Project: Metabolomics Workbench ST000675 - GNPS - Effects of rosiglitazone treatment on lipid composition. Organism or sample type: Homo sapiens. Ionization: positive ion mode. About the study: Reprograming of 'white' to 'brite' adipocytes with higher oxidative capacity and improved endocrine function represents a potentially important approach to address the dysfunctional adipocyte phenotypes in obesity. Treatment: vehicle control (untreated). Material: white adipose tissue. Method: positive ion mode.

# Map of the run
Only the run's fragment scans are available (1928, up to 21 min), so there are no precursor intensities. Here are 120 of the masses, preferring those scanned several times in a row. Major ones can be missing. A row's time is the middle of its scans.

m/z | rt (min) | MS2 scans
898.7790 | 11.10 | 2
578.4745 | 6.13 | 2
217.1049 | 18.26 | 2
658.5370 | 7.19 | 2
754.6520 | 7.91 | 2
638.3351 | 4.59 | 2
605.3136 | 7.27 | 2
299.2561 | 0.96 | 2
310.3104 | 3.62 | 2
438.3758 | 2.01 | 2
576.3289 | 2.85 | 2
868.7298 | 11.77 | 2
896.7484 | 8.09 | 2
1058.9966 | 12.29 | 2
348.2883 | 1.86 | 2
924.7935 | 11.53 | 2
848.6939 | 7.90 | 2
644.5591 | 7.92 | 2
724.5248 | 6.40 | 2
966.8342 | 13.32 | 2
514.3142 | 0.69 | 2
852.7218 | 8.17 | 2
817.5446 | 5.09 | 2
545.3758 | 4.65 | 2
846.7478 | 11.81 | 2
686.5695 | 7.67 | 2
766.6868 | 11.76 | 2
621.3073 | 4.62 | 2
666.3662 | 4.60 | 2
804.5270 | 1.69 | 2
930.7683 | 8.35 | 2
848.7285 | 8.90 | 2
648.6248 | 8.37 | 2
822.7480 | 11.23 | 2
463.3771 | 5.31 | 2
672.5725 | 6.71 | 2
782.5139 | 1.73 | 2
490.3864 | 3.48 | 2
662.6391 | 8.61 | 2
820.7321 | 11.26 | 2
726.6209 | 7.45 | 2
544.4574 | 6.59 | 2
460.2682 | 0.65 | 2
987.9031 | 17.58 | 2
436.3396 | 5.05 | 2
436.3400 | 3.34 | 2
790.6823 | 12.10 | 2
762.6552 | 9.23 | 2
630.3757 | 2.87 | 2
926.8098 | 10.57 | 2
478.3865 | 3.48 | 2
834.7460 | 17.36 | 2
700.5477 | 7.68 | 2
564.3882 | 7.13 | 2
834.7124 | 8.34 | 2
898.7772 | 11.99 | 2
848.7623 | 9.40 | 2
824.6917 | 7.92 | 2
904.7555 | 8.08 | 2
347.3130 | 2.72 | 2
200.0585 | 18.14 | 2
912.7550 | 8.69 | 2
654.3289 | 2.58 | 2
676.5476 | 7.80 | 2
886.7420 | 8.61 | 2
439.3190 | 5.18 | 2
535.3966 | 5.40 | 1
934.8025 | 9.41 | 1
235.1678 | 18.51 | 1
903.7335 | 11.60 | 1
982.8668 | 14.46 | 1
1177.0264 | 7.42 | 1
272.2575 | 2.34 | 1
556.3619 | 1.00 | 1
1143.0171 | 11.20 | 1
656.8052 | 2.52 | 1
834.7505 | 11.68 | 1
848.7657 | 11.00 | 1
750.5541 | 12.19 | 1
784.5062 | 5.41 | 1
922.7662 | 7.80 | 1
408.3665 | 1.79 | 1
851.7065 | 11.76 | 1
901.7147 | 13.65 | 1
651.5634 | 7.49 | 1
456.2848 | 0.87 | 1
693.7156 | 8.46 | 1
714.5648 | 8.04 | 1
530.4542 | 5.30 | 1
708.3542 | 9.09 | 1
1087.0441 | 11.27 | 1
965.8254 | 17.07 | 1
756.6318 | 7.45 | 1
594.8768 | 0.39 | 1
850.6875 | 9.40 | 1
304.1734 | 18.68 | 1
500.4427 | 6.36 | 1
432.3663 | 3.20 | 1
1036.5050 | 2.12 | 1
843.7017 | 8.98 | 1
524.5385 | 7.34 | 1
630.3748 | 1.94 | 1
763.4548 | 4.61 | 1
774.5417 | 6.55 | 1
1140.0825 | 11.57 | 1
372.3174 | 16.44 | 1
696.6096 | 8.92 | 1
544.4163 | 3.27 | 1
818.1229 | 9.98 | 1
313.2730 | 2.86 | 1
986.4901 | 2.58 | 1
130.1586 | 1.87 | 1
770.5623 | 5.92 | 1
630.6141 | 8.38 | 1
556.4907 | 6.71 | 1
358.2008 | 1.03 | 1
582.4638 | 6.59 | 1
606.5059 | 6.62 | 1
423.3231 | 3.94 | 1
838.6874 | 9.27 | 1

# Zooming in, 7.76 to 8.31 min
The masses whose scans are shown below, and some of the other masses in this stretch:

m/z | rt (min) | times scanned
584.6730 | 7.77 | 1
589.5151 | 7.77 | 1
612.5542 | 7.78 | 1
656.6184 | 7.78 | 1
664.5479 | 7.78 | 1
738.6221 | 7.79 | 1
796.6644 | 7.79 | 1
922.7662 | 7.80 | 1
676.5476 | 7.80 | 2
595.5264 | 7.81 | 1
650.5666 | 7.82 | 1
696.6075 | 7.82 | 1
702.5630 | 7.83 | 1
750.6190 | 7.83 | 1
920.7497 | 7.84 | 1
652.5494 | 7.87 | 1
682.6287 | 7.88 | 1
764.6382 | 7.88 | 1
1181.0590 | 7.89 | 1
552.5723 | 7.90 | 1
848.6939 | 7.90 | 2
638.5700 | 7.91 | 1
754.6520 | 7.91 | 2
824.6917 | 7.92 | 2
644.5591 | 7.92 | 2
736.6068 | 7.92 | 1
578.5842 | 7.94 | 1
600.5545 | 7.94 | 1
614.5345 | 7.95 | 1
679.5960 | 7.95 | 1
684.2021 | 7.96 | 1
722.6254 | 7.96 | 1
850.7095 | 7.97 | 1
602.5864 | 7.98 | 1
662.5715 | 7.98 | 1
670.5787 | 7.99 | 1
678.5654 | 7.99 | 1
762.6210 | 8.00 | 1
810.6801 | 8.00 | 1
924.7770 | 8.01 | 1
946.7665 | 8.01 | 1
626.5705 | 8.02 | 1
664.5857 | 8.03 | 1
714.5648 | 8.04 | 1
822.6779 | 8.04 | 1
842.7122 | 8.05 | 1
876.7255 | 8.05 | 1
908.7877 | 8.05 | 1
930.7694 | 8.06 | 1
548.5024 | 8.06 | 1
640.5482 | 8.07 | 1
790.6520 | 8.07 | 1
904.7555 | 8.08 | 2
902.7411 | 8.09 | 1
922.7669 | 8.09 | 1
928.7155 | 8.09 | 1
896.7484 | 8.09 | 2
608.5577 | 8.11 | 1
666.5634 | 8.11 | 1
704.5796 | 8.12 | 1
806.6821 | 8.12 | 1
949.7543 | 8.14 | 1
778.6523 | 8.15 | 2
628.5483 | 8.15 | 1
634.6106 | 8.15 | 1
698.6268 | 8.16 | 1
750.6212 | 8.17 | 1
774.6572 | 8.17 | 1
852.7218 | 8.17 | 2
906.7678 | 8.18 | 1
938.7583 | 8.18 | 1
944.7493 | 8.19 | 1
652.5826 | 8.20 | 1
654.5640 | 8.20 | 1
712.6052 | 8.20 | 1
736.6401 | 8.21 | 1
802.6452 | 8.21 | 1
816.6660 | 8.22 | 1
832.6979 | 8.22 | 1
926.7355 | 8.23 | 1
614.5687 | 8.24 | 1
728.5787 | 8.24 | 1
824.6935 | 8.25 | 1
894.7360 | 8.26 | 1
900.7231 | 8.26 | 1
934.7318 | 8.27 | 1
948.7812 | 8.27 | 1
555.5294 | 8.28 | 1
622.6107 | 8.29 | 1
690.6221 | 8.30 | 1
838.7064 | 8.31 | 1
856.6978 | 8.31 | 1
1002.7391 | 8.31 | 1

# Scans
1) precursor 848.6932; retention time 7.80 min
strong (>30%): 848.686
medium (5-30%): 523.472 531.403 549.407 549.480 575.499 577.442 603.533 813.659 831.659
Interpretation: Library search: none. No formula scored well. Losses from the precursor: H2O + NH3 to 813.659.

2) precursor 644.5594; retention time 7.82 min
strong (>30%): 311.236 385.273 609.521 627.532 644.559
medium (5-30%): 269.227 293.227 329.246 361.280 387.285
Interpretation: Best ion formula, uncertain: C41H74NO4+.
Peaks: 644.559 = C41H74NO4+ (precursor); 627.532 = C41H71O4+ loss of NH3; 609.521 = C41H69O3+ loss of H2O + NH3; 329.246 = C22H33O2+; 311.236 = C22H31O+; 293.227 = C22H29+; 269.227 = C20H29+

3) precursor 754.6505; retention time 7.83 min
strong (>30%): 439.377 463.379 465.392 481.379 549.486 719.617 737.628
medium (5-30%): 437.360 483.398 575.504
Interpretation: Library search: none. No formula scored well. Losses from the precursor: NH3 to 737.628, H2O + NH3 to 719.617.

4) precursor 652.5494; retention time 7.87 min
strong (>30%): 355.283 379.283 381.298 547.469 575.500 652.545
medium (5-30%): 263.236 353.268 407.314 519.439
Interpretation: Level 3: TG 36:2 | C39H70O6 | [M+NH4]+. Only the total of carbons and double bonds is known.
Peaks: 652.545 = C39H74NO6+ (precursor); 575.500 = C37H67O4+ loss of C2H7NO2; 519.439 = C33H59O4+; 407.314 = C25H43O4+; 381.298 = C23H41O4+; 379.283 = C23H39O4+; 355.283 = C21H39O4+; 353.268 = C21H37O4+; 263.236 = C18H31O+

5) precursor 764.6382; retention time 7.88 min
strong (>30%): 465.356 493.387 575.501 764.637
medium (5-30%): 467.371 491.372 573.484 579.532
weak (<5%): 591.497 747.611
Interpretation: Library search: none. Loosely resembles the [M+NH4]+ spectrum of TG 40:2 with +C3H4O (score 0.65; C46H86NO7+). No formula scored well.

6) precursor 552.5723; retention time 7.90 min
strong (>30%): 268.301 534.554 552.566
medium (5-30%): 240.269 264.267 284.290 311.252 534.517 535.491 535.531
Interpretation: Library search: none. No formula scored well.

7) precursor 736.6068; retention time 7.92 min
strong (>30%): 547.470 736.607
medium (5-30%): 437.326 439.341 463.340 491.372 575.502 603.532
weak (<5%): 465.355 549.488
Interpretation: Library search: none. Formula candidates: C44H82NO7+ 0.40.

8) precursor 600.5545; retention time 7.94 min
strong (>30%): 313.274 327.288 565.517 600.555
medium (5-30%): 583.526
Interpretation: The fragments point to diacylglycerol: DG 16:0_17:0, C36H70O5, [M+NH4]+. The spectrum gives chain length, not branching or attachment site.
Peaks: 600.555 = C36H74NO5+ (precursor); 565.517 = C36H69O4+ loss of H2O + NH3; 327.288 = C20H39O3+; 313.274 = C19H37O3+

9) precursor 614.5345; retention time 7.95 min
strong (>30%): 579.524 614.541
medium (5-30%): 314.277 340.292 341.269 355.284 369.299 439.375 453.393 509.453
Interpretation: Composition C36H72NO6+; not identified further.
Peaks: 614.541 = C36H72NO6+ (precursor); 453.393 = C28H53O4+; 369.299 = C22H41O4+; 355.284 = C21H39O4+; 341.269 = C20H37O4+

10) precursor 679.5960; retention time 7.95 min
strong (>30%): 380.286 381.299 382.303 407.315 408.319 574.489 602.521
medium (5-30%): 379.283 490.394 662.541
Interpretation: Best ion formula, uncertain: C41H79N2O5+. This ion alone may not settle the call. Some main peaks are unassigned, so the spectrum may be mixed.

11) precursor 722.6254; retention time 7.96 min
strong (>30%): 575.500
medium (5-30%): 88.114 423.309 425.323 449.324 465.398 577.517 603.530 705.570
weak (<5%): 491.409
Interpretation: C44H84NO6+; most likely C44H80O6 as [M+NH4]+. No structure assigned.
Peaks: 577.517 = C37H69O4+; 575.500 = C37H67O4+; 491.409 = C31H55O4+; 423.309 = C25H43O5+

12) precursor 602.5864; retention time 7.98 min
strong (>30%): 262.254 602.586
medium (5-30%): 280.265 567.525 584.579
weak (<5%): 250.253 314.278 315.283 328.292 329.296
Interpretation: Likely the lipid Cer 40:2;O2 (C40H77NO3, [M+H-H2O]+).
Peaks: 602.586 = C40H76NO2+ (precursor); 584.579 = C40H74NO+ loss of H2O; 280.265 = C18H34NO+; 262.254 = C18H32N+; 250.253 = C17H32N+

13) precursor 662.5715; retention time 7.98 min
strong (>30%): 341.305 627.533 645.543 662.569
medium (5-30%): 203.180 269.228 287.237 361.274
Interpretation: DG 18:0_20:4, C41H72O5, [M+NH4]+; diacylglycerol by its class-specific fragments.
Peaks: 662.569 = C41H76NO5+ (precursor); 645.543 = C41H73O5+ loss of NH3; 627.533 = C41H71O4+ loss of H2O + NH3; 361.274 = C23H37O3+; 341.305 = C21H41O3+; 287.237 = C20H31O+; 269.228 = C20H29+; 203.180 = C15H23+

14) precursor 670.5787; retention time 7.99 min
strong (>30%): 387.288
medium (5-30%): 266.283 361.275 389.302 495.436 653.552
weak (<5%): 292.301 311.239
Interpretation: C43H76NO4+; most likely C43H72O4 as [M+NH4]+. No structure assigned.
Peaks: 653.552 = C43H73O4+ loss of NH3; 387.288 = C25H39O3+; 361.275 = C23H37O3+; 311.239 = C22H31O+; 292.301 = C20H38N+; 266.283 = C18H36N+

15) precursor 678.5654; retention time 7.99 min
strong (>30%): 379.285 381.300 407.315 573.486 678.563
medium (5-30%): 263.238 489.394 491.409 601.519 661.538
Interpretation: Level 3: TG 38:3 | C41H72O6 | [M+NH4]+.
Peaks: 678.563 = C41H76NO6+ (precursor); 661.538 = C41H73O6+ loss of NH3; 601.519 = C39H69O4+ loss of C2H7NO2; 573.486 = C37H65O4+; 491.409 = C31H55O4+; 489.394 = C31H53O4+; 407.315 = C25H43O4+; 381.300 = C23H41O4+; 379.285 = C23H39O4+; 263.238 = C18H31O+

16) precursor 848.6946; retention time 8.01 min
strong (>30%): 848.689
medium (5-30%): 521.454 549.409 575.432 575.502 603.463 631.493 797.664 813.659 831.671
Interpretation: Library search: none. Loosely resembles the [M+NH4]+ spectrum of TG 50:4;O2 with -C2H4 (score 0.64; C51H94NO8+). No formula scored well. Losses from the precursor: NH3 to 831.671.

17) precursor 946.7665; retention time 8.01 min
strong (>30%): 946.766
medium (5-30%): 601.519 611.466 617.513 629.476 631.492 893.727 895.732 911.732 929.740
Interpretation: Best ion formula, uncertain: C57H104NO9+.
Peaks: 946.766 = C57H104NO9+ (precursor); 929.740 = C57H101O9+ loss of NH3; 911.732 = C57H99O8+ loss of H2O + NH3; 895.732 = C56H97NO7+•; 893.727 = C57H97O7+ loss of 2 H2O + NH3; 631.492 = C39H67O6+; 629.476 = C39H65O6+; 617.513 = C39H69O5+; 601.519 = C39H69O4+

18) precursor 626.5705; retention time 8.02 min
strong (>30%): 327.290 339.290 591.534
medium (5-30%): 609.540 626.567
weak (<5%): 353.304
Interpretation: [M+NH4]+ of DG 17:0_18:1, C38H72O5 (rule-based lipid annotation).
Peaks: 626.567 = C38H76NO5+ (precursor); 591.534 = C38H71O4+ loss of H2O + NH3; 353.304 = C22H41O3+; 339.290 = C21H39O3+; 327.290 = C20H39O3+

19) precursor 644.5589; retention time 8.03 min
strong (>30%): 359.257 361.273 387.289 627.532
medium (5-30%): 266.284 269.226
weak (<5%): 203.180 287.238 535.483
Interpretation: Best ion formula, uncertain: C41H74NO4+.
Peaks: 627.532 = C41H71O4+ loss of NH3; 387.289 = C25H39O3+; 361.273 = C23H37O3+; 359.257 = C23H35O3+; 287.238 = C20H31O+; 269.226 = C20H29+; 266.284 = C18H36N+; 203.180 = C15H23+

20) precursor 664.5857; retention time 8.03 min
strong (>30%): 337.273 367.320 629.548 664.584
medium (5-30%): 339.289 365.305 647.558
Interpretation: Fragments are those of a diacylglycerol. Mass fits DG 38:3, C41H74O5, as [M+NH4]+.
Peaks: 664.584 = C41H78NO5+ (precursor); 647.558 = C41H75O5+ loss of NH3; 629.548 = C41H73O4+ loss of H2O + NH3; 367.320 = C23H43O3+; 365.305 = C23H41O3+; 339.289 = C21H39O3+; 337.273 = C21H37O3+

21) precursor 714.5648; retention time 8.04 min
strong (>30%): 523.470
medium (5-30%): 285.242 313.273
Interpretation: Best ion formula, uncertain: C44H76NO6+.
Peaks: 523.470 = C33H63O4+; 313.273 = C19H37O3+; 285.242 = C17H33O3+

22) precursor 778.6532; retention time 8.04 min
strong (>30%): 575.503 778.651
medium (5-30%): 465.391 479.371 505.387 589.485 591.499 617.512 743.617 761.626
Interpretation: Best ion formula, uncertain: C47H88NO7+.
Peaks: 778.651 = C47H88NO7+ (precursor); 761.626 = C47H85O7+ loss of NH3; 743.617 = C47H83O6+ loss of H2O + NH3; 617.512 = C39H69O5+; 591.499 = C37H67O5+; 589.485 = C37H65O5+; 575.503 = C37H67O4+; 505.387 = C31H53O5+; 479.371 = C29H51O5+; 465.391 = C29H53O4+

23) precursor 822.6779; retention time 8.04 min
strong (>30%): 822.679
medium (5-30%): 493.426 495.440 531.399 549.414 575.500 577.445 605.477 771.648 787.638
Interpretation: Best ion formula, uncertain: C49H92NO8+.
Peaks: 822.679 = C49H92NO8+ (precursor); 605.477 = C37H65O6+; 577.445 = C35H61O6+; 549.414 = C33H57O6+; 495.440 = C31H59O4+; 493.426 = C31H57O4+

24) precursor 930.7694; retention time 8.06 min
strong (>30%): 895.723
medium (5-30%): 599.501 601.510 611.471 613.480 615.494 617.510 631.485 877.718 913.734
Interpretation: Composition C57H104NO8+; not identified further.

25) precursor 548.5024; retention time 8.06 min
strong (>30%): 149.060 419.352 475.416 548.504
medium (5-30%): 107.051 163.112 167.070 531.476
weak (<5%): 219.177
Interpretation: Likely Irganox 1076, CCCCCCCCCCCCCCCCCCOC(=O)CCc1cc(C(C)(C)C)c(O)c(C(C)(C)C)c1 or a close isomer (C35H62O3, [M+NH4]+).
Peaks: 548.504 = C35H66NO3+ (precursor); 531.476 = C35H63O3+ loss of NH3; 475.416 = C31H55O3+ loss of C4H11N; 419.352 = C27H47O3+; 167.070 = C9H11O3+; 163.112 = C11H15O+; 149.060 = C9H9O2+

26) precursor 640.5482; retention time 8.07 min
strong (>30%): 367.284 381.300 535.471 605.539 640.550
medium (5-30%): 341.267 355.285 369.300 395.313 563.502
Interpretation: Best ion formula, uncertain: C38H74NO6+.
Peaks: 640.550 = C38H74NO6+ (precursor); 605.539 = C38H71NO4+•; 563.502 = C36H67O4+ loss of C2H7NO2; 535.471 = C34H63O4+; 395.313 = C24H43O4+; 381.300 = C23H41O4+; 369.300 = C22H41O4+; 367.284 = C22H39O4+; 355.285 = C21H39O4+; 341.267 = C20H37O4+

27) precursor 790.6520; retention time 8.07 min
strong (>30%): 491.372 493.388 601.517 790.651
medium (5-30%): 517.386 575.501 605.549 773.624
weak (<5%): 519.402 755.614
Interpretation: Best ion formula, uncertain: C48H88NO7+.
Peaks: 790.651 = C48H88NO7+ (precursor); 755.614 = C48H83O6+ loss of H2O + NH3; 605.549 = C39H73O4+; 601.517 = C39H69O4+; 575.501 = C37H67O4+; 519.402 = C32H55O5+; 517.386 = C32H53O5+; 493.388 = C30H53O5+; 491.372 = C30H51O5+

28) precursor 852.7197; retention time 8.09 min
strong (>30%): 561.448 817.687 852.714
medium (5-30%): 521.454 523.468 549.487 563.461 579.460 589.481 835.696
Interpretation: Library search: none. No formula scored well. Losses from the precursor: NH3 to 835.696, H2O + NH3 to 817.687.

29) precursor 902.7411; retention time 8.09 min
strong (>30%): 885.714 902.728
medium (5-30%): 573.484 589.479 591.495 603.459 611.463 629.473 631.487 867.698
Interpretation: Best ion formula, uncertain: C55H100NO8+.
Peaks: 885.714 = C55H97O8+ loss of NH3; 603.459 = C37H63O6+; 589.479 = C37H65O5+

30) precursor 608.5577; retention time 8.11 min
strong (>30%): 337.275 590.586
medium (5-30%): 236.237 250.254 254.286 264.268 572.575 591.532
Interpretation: Composition C38H74NO4+; not identified further. Likely class: Glycerolipids.
Peaks: 591.532 = C38H71O4+ loss of NH3; 337.275 = C21H37O3+; 264.268 = C18H34N+; 254.286 = C17H36N+; 250.254 = C17H32N+; 236.237 = C16H30N+

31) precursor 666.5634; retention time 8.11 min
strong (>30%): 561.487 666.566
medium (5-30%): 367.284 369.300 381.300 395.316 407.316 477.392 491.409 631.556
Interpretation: Best ion formula, uncertain: C40H76NO6+.
Peaks: 666.566 = C40H76NO6+ (precursor); 631.556 = C40H73NO4+•; 561.487 = C36H65O4+; 491.409 = C31H55O4+; 477.392 = C30H53O4+; 407.316 = C25H43O4+; 395.316 = C24H43O4+; 381.300 = C23H41O4+; 369.300 = C22H41O4+; 367.284 = C22H39O4+

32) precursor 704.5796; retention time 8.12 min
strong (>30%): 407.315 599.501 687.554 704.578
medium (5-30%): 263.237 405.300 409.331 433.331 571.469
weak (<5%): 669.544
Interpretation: triacylglycerol; TG 40:4; C43H74O6; [M+NH4]+. Only the total of carbons and double bonds is known.
Peaks: 704.578 = C43H78NO6+ (precursor); 687.554 = C43H75O6+ loss of NH3; 669.544 = C43H73O5+ loss of H2O + NH3; 599.501 = C39H67O4+; 571.469 = C37H63O4+; 433.331 = C27H45O4+; 409.331 = C25H45O4+; 407.315 = C25H43O4+; 405.300 = C25H41O4+; 263.237 = C18H31O+

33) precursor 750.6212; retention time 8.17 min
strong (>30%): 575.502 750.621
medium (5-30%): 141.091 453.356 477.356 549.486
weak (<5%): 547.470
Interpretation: Best ion formula, uncertain: C45H84NO7+.
Peaks: 750.621 = C45H84NO7+ (precursor); 575.502 = C37H67O4+; 549.486 = C35H65O4+; 547.470 = C35H63O4+; 477.356 = C29H49O5+; 453.356 = C27H49O5+; 141.091 = C8H13O2+

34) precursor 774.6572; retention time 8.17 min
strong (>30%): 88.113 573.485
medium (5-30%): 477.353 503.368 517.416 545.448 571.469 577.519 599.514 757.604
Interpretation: Best ion formula, uncertain: C48H88NO6+.
Peaks: 577.519 = C37H69O4+; 573.485 = C37H65O4+; 571.469 = C37H63O4+; 545.448 = C34H59NO4+•; 517.416 = C32H55NO4+•; 88.113 = C5H14N+

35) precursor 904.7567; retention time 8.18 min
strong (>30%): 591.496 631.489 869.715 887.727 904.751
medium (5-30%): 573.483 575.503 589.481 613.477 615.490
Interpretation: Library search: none. No formula scored well.

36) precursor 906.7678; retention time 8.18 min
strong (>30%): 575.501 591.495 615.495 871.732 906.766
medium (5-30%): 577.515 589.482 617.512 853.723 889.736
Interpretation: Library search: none. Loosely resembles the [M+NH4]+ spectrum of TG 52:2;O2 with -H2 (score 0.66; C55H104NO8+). No formula scored well.

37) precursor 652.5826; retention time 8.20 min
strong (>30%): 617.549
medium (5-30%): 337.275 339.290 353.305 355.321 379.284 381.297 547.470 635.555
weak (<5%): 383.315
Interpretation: [M+NH4]+ of DG 37:2, C40H74O5 (rule-based lipid annotation).
Peaks: 617.549 = C40H73O4+ loss of H2O + NH3; 383.315 = C23H43O4+; 355.321 = C22H43O3+; 353.305 = C22H41O3+; 339.290 = C21H39O3+; 337.275 = C21H37O3+

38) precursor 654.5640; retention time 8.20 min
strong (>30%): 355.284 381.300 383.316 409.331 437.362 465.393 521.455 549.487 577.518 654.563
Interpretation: triacylglycerol; TG 36:1; C39H72O6; [M+NH4]+.
Peaks: 654.563 = C39H76NO6+ (precursor); 577.518 = C37H69O4+ loss of C2H7NO2; 549.487 = C35H65O4+; 521.455 = C33H61O4+; 465.393 = C29H53O4+; 437.362 = C27H49O4+; 409.331 = C25H45O4+; 383.316 = C23H43O4+; 381.300 = C23H41O4+; 355.284 = C21H39O4+

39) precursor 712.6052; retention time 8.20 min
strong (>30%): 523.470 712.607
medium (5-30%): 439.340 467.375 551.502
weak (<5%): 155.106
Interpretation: Best ion formula, uncertain: C42H82NO7+.
Peaks: 712.607 = C42H82NO7+ (precursor); 551.502 = C35H67O4+; 523.470 = C33H63O4+; 467.375 = C28H51O5+; 439.340 = C26H47O5+; 155.106 = C9H15O2+

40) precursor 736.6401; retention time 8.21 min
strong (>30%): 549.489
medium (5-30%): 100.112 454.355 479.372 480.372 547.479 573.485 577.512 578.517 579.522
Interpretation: Best ion formula, uncertain: C45H86NO6+. Likely class: Glycerolipids.
Peaks: 578.517 = C36H68NO4+; 549.489 = C35H65O4+; 480.372 = C28H50NO5+; 479.372 = C29H51O5+; 454.355 = C26H48NO5+

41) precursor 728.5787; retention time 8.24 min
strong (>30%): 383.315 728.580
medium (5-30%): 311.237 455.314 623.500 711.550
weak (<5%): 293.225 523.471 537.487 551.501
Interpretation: C45H78NO6+; most likely C45H74O6 as [M+NH4]+. No structure assigned.
Peaks: 728.580 = C45H78NO6+ (precursor); 623.500 = C41H67O4+; 551.501 = C35H67O4+; 537.487 = C34H65O4+; 523.471 = C33H63O4+; 455.314 = C29H43O4+; 383.315 = C23H43O4+; 311.237 = C22H31O+; 293.225 = C22H29+

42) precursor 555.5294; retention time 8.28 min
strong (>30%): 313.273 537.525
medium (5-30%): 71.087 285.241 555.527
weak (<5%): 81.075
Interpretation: Composition C35H71O4+; not identified further.
Peaks: 537.525 = C35H69O3+ loss of H2O; 313.273 = C19H37O3+; 285.241 = C17H33O3+

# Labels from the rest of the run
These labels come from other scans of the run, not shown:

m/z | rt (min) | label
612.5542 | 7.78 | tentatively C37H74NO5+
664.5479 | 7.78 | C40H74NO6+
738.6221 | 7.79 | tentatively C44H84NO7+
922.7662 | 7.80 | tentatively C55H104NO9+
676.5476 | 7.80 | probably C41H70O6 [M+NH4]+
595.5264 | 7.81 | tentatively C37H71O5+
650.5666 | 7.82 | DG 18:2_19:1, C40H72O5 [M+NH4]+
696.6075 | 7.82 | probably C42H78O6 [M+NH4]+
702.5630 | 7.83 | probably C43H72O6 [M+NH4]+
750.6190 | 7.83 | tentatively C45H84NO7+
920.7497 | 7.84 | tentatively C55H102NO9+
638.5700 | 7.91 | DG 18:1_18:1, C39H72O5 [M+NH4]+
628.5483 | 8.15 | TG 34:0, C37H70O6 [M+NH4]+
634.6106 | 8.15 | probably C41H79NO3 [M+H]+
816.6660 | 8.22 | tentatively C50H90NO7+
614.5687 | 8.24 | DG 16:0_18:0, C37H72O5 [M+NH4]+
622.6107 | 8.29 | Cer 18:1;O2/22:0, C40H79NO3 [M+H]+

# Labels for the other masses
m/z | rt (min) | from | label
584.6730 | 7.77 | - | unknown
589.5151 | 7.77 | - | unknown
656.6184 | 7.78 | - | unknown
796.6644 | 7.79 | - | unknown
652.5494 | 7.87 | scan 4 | TG 36:2, C39H70O6 [M+NH4]+
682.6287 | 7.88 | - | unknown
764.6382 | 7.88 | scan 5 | unknown
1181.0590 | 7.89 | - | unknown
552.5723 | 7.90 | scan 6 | unknown
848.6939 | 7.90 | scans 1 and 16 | unknown
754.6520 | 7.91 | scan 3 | unknown
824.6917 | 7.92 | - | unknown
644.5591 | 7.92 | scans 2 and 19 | tentatively C41H74NO4+
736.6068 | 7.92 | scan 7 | unknown
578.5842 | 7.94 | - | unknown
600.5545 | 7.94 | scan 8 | DG 16:0_17:0, C36H70O5 [M+NH4]+
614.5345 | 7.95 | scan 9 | C36H72NO6+
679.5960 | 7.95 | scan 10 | tentatively C41H79N2O5+ (the spectrum may be mixed)
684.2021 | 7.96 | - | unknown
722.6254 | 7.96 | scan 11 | probably C44H80O6 [M+NH4]+
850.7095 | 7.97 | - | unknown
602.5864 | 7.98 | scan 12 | likely Cer 40:2;O2, C40H77NO3 [M+H-H2O]+
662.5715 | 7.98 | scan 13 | DG 18:0_20:4, C41H72O5 [M+NH4]+
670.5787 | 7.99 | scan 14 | probably C43H72O4 [M+NH4]+
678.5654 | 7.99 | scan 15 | TG 38:3, C41H72O6 [M+NH4]+
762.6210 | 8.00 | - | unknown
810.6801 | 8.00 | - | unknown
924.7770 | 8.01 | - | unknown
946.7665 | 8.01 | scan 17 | tentatively C57H104NO9+
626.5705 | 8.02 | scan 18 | DG 17:0_18:1, C38H72O5 [M+NH4]+
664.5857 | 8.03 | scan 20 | DG 38:3, C41H74O5 [M+NH4]+
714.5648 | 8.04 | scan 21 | tentatively C44H76NO6+
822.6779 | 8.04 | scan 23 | tentatively C49H92NO8+
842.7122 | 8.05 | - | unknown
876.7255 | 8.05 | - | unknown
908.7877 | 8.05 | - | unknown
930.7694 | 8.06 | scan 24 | probably C57H104NO8+
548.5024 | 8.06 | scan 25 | likely Irganox 1076 or an isomer, C35H62O3 [M+NH4]+, usually a lab contaminant
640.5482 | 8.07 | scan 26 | tentatively C38H74NO6+
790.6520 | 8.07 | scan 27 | tentatively C48H88NO7+
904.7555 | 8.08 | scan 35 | unknown
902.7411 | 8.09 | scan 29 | tentatively C55H100NO8+
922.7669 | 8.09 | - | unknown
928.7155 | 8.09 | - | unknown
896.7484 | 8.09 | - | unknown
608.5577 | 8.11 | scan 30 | C38H74NO4+
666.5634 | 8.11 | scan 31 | tentatively C40H76NO6+
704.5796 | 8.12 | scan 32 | TG 40:4, C43H74O6 [M+NH4]+
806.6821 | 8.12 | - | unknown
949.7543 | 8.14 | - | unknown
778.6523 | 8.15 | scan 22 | tentatively C47H88NO7+
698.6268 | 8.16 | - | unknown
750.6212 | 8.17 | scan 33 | tentatively C45H84NO7+
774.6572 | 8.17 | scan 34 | tentatively C48H88NO6+
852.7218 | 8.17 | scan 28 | unknown
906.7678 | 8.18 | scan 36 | unknown
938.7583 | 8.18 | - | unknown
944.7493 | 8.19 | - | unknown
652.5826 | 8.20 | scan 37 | DG 37:2, C40H74O5 [M+NH4]+
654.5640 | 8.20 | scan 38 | TG 36:1, C39H72O6 [M+NH4]+
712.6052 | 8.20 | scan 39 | tentatively C42H82NO7+
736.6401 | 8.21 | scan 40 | tentatively C45H86NO6+
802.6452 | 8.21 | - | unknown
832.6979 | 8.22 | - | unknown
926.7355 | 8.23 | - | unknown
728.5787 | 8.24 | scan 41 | probably C45H74O6 [M+NH4]+
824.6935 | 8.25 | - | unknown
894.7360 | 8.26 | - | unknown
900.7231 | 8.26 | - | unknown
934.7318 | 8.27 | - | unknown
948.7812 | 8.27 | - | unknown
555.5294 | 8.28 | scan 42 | C35H71O4+
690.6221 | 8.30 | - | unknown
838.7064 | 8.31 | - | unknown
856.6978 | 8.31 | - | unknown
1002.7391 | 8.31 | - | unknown